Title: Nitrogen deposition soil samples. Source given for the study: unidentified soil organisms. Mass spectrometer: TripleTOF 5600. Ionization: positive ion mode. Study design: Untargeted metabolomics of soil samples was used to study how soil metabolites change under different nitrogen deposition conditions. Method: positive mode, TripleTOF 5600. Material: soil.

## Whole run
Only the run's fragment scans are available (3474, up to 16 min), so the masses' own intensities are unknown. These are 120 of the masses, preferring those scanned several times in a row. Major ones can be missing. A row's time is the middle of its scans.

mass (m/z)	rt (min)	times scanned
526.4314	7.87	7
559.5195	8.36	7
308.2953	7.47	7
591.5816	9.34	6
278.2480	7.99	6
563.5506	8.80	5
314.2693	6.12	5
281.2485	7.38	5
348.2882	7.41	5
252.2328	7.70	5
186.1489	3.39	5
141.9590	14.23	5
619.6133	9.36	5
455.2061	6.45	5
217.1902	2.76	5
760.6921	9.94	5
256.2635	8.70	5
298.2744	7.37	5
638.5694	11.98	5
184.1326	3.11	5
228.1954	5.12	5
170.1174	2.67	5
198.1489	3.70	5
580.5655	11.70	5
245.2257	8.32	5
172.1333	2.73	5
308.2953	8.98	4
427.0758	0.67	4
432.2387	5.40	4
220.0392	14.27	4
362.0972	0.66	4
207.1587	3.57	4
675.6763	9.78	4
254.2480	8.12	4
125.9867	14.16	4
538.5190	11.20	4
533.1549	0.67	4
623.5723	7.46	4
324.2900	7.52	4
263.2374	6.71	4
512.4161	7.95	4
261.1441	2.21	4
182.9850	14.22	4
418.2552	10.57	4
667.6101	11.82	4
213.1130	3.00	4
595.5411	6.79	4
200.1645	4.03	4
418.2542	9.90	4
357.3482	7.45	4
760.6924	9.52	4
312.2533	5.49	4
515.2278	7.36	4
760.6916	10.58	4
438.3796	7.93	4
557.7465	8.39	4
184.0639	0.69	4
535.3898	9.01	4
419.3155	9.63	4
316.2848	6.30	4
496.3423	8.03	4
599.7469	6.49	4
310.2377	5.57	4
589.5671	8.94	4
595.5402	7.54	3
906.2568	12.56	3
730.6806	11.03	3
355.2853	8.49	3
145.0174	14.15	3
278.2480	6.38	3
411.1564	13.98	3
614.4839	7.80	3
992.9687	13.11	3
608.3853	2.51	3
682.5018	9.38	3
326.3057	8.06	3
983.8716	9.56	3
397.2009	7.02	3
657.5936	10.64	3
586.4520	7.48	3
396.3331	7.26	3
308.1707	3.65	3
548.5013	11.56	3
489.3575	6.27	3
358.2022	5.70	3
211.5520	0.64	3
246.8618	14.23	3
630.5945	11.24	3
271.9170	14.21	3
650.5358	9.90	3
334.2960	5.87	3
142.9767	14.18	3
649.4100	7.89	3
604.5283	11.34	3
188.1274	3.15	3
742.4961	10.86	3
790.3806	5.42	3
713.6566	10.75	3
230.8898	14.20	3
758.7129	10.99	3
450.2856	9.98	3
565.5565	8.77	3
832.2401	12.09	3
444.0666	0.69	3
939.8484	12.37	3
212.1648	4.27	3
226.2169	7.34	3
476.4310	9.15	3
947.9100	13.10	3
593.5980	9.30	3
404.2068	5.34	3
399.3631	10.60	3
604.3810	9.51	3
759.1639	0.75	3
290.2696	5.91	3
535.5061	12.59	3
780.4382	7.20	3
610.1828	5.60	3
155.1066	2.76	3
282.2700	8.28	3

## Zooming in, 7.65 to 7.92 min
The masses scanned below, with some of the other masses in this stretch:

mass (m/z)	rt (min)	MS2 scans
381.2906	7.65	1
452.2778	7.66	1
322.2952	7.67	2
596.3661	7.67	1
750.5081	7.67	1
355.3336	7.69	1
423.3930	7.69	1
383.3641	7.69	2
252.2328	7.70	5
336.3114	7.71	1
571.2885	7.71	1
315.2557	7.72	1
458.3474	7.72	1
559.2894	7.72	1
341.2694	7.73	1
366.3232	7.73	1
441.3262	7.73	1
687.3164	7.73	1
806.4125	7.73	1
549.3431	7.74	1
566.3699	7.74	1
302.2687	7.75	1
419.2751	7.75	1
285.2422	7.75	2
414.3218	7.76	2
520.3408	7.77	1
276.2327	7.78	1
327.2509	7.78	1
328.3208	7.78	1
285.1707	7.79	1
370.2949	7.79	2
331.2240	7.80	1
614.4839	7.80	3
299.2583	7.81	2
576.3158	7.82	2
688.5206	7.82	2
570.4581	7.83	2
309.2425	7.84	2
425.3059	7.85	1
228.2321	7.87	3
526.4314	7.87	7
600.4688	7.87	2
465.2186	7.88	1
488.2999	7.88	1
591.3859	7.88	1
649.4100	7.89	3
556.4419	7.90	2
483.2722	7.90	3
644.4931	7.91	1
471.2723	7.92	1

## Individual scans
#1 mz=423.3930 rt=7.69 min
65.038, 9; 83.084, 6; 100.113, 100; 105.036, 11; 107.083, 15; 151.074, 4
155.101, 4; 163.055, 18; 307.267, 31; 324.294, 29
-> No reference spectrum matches. No formula scored well. Low-mass fragments fit 100.113 C6H14N+, 65.038 C5H5+.

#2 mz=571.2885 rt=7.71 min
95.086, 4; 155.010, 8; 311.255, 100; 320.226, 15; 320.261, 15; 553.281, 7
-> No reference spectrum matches. No formula scored well.

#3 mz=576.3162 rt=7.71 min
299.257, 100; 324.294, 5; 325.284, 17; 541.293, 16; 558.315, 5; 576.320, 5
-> Ion formula probably C24H51NO12P+. Confidence 0.51.
Peak formulas, by exact mass:
- 576.320 C24H51NO12P+ (precursor)
- 299.257 C18H35O3+

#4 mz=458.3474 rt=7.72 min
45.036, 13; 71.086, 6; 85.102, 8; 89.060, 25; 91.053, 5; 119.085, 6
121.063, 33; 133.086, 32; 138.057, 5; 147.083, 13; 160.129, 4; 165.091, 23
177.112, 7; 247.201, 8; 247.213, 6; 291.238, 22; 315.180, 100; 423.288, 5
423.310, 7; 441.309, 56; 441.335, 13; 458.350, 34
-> Ion formula C25H48NO6+; adduct and structure open. Confidence 0.98.
Peak formulas, by exact mass:
- 458.350 C25H48NO6+ (precursor)
- 423.310 C25H43O5+ (H2O + NH3 lost)
- 315.180 C16H27O6+ (C9H21N lost)
- 165.091 C10H13O2+
- 119.085 C9H11+
- 85.102 C6H13+
- 71.086 C5H11+

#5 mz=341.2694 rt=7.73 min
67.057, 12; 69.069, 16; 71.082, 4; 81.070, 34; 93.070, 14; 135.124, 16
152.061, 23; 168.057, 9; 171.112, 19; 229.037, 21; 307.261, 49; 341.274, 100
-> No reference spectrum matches. No formula scored well. Low-mass fragments fit 93.070 C7H9+, 81.070 C6H9+, 69.069 C5H9+.

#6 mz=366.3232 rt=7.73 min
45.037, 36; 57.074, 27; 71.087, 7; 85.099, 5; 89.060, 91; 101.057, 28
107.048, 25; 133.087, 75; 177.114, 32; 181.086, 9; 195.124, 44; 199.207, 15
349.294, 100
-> Likely formula C19H40O5 ([M+NH4]+, ion C19H44NO5+). Confidence 0.97.
Chance of each structure for C19H40O5 [M+NH4]+:
- 0.49 2-[2-[2-(2-undecoxyethoxy)ethoxy]ethoxy]ethanol, CCCCCCCCCCCOCCOCCOCCOCCO
- 0.06 2-[2-[2-[2-(8-methyldecoxy)ethoxy]ethoxy]ethoxy]ethanol, CCC(C)CCCCCCCOCCOCCOCCOCCO
- 0.04 2-[2-[2-[2-(9-methyldecoxy)ethoxy]ethoxy]ethoxy]ethanol, CC(C)CCCCCCCCOCCOCCOCCOCCO
- 0.04 2-[2-[2-[2-(5-methyldecoxy)ethoxy]ethoxy]ethoxy]ethanol, CCCCCC(C)CCCCOCCOCCOCCOCCO
- 0.03 2-[2-[2-[2-(3-methyldecoxy)ethoxy]ethoxy]ethoxy]ethanol, CCCCCCCC(C)CCOCCOCCOCCOCCO
- 0.34 not listed
Peak formulas, by exact mass:
- 349.294 C19H41O5+ (NH3 lost)
- 199.207 C13H27O+
- 195.124 C8H19O5+ (C11H25N lost)
- 107.048 C7H7O+
- 71.087 C5H11+

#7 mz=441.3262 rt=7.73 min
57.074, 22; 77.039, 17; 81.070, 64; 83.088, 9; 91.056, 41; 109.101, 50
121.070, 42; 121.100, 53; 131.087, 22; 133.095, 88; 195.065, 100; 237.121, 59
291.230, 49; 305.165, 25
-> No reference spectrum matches. No formula scored well. Low-mass fragments fit 131.087 C10H11+, 81.070 C6H9+, 77.039 C6H5+.

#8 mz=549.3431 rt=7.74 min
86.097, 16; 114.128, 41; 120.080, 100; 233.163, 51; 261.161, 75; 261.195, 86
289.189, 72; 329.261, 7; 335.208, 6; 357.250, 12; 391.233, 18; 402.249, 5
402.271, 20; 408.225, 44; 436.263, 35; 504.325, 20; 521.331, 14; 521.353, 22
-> Likely formula C32H44N4O4 ([M+H]+, ion C32H45N4O4+). Confidence 0.93.
Peak formulas, by exact mass:
- 504.325 C31H42N3O3+ (CH3NO lost)
- 408.225 C24H30N3O3+ (C8H15NO lost)
- 391.233 C20H31N4O4+ (C12H14 lost)
- 357.250 C17H33N4O4+ (C15H12 lost)
- 335.208 C17H27N4O3+
- 329.261 C21H33N2O+
- 261.195 C16H25N2O+
- 261.161 C15H21N2O2+
- 233.163 C14H21N2O+
- 120.080 C8H10N+
- 114.128 C7H16N+
- 86.097 C5H12N+

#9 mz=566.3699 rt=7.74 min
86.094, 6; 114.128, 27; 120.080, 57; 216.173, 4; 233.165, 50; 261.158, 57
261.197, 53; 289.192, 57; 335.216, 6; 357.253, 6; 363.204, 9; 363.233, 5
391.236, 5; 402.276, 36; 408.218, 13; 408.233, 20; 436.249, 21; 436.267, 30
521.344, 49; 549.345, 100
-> Comes out with scan 8, and the two masses fit one molecule, C32H44N4O4, as [M+H]+ there and [M+NH4]+ here. So this ion is probably C32H48N5O4+.
Peak formulas, by exact mass:
- 549.345 C32H45N4O4+ (NH3 lost)
- 436.267 C25H34N5O2+ (C7H14O2 lost)
- 436.249 C27H34NO4+ (C5H14N4 lost)
- 408.233 C29H30NO+
- 408.218 C25H30NO4+ (C7H18N4 lost)
- 363.233 C25H31O2+
- 363.204 C18H27N4O4+
- 357.253 C22H33N2O2+
- 289.192 C17H25N2O2+
- 261.197 C16H25N2O+
- 233.165 C14H21N2O+
- 120.080 C8H10N+
- 114.128 C7H16N+

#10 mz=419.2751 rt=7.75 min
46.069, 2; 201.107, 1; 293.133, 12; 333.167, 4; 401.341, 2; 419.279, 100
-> Ion formula probably C23H40NaO5+. Another ion of the same compound would help confirm this.

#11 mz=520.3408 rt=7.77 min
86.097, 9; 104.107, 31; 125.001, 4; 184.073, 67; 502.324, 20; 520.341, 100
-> Level 3: LPC 18:2 | C26H50NO7P | [M+H]+. Double-bond position and branching are not determined.
Peak formulas, by exact mass:
- 520.341 C26H51NO7P+ (precursor)
- 184.073 C5H15NO4P+
- 104.107 C5H14NO+
- 86.097 C5H12N+

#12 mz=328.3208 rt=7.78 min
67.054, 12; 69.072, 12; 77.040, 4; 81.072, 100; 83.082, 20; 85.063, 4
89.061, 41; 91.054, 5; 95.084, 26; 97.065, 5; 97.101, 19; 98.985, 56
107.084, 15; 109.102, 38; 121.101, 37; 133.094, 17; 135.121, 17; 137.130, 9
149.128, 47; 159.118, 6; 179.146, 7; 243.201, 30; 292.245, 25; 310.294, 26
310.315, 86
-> Ion formula probably C20H42NO2+. Some main peaks are unassigned, so the spectrum may be mixed.

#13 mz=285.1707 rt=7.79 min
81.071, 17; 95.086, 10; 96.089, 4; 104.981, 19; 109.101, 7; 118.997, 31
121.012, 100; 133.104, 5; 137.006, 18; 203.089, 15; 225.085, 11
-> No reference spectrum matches. Formula candidates: C15H25O5+, score 0.58. If right, neutral C15H24O5, [M+H]+. If C15H25O5+: peaks explained: 121.012 C3H5O5+, 118.997 C3H3O5+, 109.101 C8H13+, 95.086 C7H11+, 81.071 C6H9+.

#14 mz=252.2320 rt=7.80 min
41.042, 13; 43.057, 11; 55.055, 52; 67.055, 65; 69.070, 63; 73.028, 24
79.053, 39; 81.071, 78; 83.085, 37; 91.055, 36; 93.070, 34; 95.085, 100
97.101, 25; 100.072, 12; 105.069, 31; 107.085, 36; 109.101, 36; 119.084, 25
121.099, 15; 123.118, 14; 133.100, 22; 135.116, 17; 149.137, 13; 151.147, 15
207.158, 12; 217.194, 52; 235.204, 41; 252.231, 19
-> Ion formula C16H30NO+; adduct and structure open. Confidence 1.00.
Peak formulas, by exact mass:
- 252.231 C16H30NO+ (precursor)
- 235.204 C16H27O+ (NH3 lost)
- 217.194 C16H25+ (H2O + NH3 lost)
- 151.147 C11H19+ (C5H11NO lost)
- 133.100 C10H13+
- 109.101 C8H13+ (C8H17NO lost)
- 107.085 C8H11+ (C8H19NO lost)
- 105.069 C8H9+
- 97.101 C7H13+ (C9H17NO lost)
- 95.085 C7H11+ (C9H19NO lost)
- 93.070 C7H9+ (C9H21NO lost)
- 91.055 C7H7+
- 83.085 C6H11+ (C10H19NO lost)
- 81.071 C6H9+ (C10H21NO lost)
- 79.053 C6H7+ (C10H23NO lost)
- 69.070 C5H9+ (C11H21NO lost)
- 67.055 C5H7+ (C11H23NO lost)
- 55.055 C4H7+ (C12H23NO lost)

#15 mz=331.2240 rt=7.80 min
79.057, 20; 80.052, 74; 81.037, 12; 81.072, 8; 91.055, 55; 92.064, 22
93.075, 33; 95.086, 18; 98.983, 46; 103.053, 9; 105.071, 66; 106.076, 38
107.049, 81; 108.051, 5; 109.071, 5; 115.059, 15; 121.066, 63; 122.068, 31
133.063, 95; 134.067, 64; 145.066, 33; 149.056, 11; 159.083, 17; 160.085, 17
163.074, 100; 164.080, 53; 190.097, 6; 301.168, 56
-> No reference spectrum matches. Formula candidates: C19H32NaO3+, score 0.17. Low-mass fragments fit 121.066 C8H9O+, 105.071 C8H9+, 95.086 C7H11+, 91.055 C7H7+. Commonly read as 91.055 (benzyl or tropylium), though other structures fit.

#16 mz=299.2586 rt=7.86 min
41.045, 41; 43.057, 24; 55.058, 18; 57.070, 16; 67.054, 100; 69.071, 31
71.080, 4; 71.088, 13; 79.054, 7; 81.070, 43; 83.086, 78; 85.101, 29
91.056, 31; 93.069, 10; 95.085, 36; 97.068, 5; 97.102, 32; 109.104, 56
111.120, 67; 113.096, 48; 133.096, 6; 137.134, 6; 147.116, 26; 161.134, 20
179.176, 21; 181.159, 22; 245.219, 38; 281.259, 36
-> Ion formula C18H35O3+; adduct and structure open. Confidence 1.00.
Chance of each structure:
- 0.18 9,10-Dihydroxystearic acid, CCCCCCCCC(O)C(O)CCCCCCCC(=O)O as [M+H-H2O]+
- 0.11 FA 18:1+1O, CCCCCCCCC1OC1CCCCCCCC(=O)O as [M+H]+
- 0.04 12-Oxooctadecanoic acid, CCCCCCC(=O)CCCCCCCCCCC(=O)O as [M+H]+
- 0.67 not listed
Peak formulas, by exact mass:
- 181.159 C12H21O+ (C6H14O2 lost)
- 147.116 C11H15+
- 113.096 C7H13O+ (C11H22O2 lost)
- 97.102 C7H13+
- 95.085 C7H11+
- 93.069 C7H9+
- 85.101 C6H13+
- 83.086 C6H11+
- 81.070 C6H9+
- 79.054 C6H7+
- 67.054 C5H7+
- 57.070 C4H9+

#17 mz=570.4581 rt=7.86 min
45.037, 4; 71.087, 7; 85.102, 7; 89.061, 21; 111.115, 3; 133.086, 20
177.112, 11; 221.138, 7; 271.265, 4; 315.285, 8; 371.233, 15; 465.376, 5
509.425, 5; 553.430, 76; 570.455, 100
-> Likely formula C29H60O9 ([M+NH4]+, ion C29H64NO9+). Confidence 0.92.
Chance of each structure for C29H60O9 [M+NH4]+:
- 0.33 CCCCCCCCCCCCCOCCOCCOCCOCCOCCOCCOCCOCCO
- 0.07 CC(C)CCCCCCCCCCOCCOCCOCCOCCOCCOCCOCCOCCO
- 0.60 not listed
Peak formulas, by exact mass:
- 570.455 C29H64NO9+ (precursor)
- 553.430 C29H61O9+ (NH3 lost)
- 465.376 C25H53O7+ (C4H11NO2 lost)
- 271.265 C17H35O2+
- 221.138 C10H21O5+
- 177.112 C8H17O4+
- 133.086 C6H13O3+
- 89.061 C4H9O2+
- 85.102 C6H13+

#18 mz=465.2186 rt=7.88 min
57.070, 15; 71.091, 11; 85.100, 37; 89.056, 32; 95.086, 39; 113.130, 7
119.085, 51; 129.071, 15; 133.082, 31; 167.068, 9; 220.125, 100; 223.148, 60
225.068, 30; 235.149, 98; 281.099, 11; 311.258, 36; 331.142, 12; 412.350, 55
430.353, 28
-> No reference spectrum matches. No formula scored well. Low-mass fragments fit 95.086 C7H11+, 57.070 C4H9+.

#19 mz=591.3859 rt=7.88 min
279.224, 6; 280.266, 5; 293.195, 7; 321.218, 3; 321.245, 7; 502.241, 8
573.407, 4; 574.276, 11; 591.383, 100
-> Comes out with scan 17, and together they fit one molecule, C29H60O9, as [M+NH4]+ there and [M+K]+ here. That would make the ion C29H60KO9+.

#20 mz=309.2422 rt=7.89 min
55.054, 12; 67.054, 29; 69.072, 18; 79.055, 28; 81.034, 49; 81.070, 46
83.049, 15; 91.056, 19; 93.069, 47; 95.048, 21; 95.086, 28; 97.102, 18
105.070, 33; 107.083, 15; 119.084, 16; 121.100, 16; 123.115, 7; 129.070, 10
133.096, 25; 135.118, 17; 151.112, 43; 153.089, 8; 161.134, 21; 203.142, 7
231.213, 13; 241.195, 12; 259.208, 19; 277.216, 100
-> Probably FA 18:3;O methyl ester, C19H32O3, as [M+H]+. Confidence 0.72.
Peak formulas, by exact mass:
- 277.216 C18H29O2+ (CH4O lost)
- 259.208 C18H27O+
- 241.195 C18H25+
- 151.112 C10H15O+ (C9H18O2 lost)
- 129.070 C10H9+
- 121.100 C9H13+ (C10H20O3 lost)
- 105.070 C8H9+
- 97.102 C7H13+
- 95.086 C7H11+
- 93.069 C7H9+
- 83.049 C5H7O+
- 81.070 C6H9+
- 81.034 C5H5O+
- 79.055 C6H7+
- 67.054 C5H7+
- 55.054 C4H7+

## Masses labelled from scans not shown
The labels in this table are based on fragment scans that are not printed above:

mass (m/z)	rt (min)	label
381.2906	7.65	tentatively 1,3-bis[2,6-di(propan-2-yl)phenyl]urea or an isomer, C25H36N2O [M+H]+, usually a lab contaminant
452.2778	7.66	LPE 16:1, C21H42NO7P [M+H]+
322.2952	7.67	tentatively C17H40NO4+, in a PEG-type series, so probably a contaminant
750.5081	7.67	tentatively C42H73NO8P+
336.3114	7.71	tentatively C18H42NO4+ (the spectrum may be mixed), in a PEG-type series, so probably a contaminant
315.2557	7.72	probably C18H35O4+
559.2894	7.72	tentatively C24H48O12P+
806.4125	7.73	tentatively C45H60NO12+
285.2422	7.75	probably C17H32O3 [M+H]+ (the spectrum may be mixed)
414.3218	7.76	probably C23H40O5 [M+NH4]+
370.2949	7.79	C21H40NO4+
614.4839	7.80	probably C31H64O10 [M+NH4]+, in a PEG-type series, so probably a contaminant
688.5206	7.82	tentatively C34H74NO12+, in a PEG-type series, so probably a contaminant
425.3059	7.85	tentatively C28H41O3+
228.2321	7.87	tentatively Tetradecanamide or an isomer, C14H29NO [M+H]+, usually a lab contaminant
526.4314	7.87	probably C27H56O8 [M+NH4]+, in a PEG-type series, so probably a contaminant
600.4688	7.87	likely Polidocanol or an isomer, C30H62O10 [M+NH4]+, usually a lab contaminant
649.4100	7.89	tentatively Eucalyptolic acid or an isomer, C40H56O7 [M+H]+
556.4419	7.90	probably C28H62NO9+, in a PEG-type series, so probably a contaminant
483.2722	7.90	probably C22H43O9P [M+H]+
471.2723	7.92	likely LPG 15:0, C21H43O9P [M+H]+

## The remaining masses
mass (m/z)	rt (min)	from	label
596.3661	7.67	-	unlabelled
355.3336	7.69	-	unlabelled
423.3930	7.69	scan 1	unlabelled
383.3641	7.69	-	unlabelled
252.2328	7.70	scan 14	C16H30NO+
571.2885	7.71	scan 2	unlabelled
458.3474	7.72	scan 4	C25H48NO6+
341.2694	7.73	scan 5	unlabelled
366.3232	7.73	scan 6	probably C19H40O5 [M+NH4]+, in a PEG-type series, so probably a contaminant
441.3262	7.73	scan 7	unlabelled
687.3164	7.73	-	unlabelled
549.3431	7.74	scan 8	probably C32H44N4O4 [M+H]+
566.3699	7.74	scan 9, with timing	probably [M+NH4]+ of the molecule that gives 549.3431 (C32H44N4O4)
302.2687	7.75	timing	probably [M+NH4]+ of the molecule that gives 285.2422 (C17H32O3)
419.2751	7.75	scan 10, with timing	probably [M+Na]+ of the molecule that gives 414.3218 (C23H40O5)
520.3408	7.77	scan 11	LPC 18:2, C26H50NO7P [M+H]+
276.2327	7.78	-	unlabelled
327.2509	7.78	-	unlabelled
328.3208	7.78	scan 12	tentatively C20H42NO2+ (the spectrum may be mixed)
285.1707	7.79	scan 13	unlabelled
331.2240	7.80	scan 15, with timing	probably [M+Na]+ of the molecule that gives 309.2425 (likely FA 18:3;O methyl ester)
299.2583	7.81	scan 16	C18H35O3+
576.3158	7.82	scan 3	tentatively C24H51NO12P+
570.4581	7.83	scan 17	probably C29H60O9 [M+NH4]+, in a PEG-type series, so probably a contaminant
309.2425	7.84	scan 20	likely FA 18:3;O methyl ester, C19H32O3 [M+H]+
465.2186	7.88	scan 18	unlabelled
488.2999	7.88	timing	probably [M+NH4]+ of the molecule that gives 471.2723 (likely LPG 15:0)
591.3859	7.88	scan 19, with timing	probably [M+K]+ of the molecule that gives 570.4581 (C29H60O9), in a PEG-type series, so probably a contaminant
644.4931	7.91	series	probably an ethoxylated polymer, in a series 44.026 Da apart in neutral mass

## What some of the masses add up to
- At 7.74 min, 2 masses probably come from one molecule, C32H44N4O4: 549.3431 [M+H]+ and 566.3699 [M+NH4]+.
- At 7.75 min, 2 masses probably come from one molecule, C17H32O3: 285.2422 [M+H]+ and 302.2687 [M+NH4]+.
- At 7.76 min, 2 masses probably come from one molecule, C23H40O5: 414.3218 [M+NH4]+ and 419.2751 [M+Na]+.
- At 7.83 min, 2 masses probably come from one molecule, C29H60O9, in a PEG-type series, so probably a contaminant: 570.4581 [M+NH4]+ and 591.3859 [M+K]+.
- At 7.84 min, 2 masses probably come from one molecule, likely FA 18:3;O methyl ester (C19H32O3): 309.2425 [M+H]+ and 331.2240 [M+Na]+.
- At 7.92 min, 2 masses probably come from one molecule, likely LPG 15:0 (C21H43O9P): 471.2723 [M+H]+ and 488.2999 [M+NH4]+.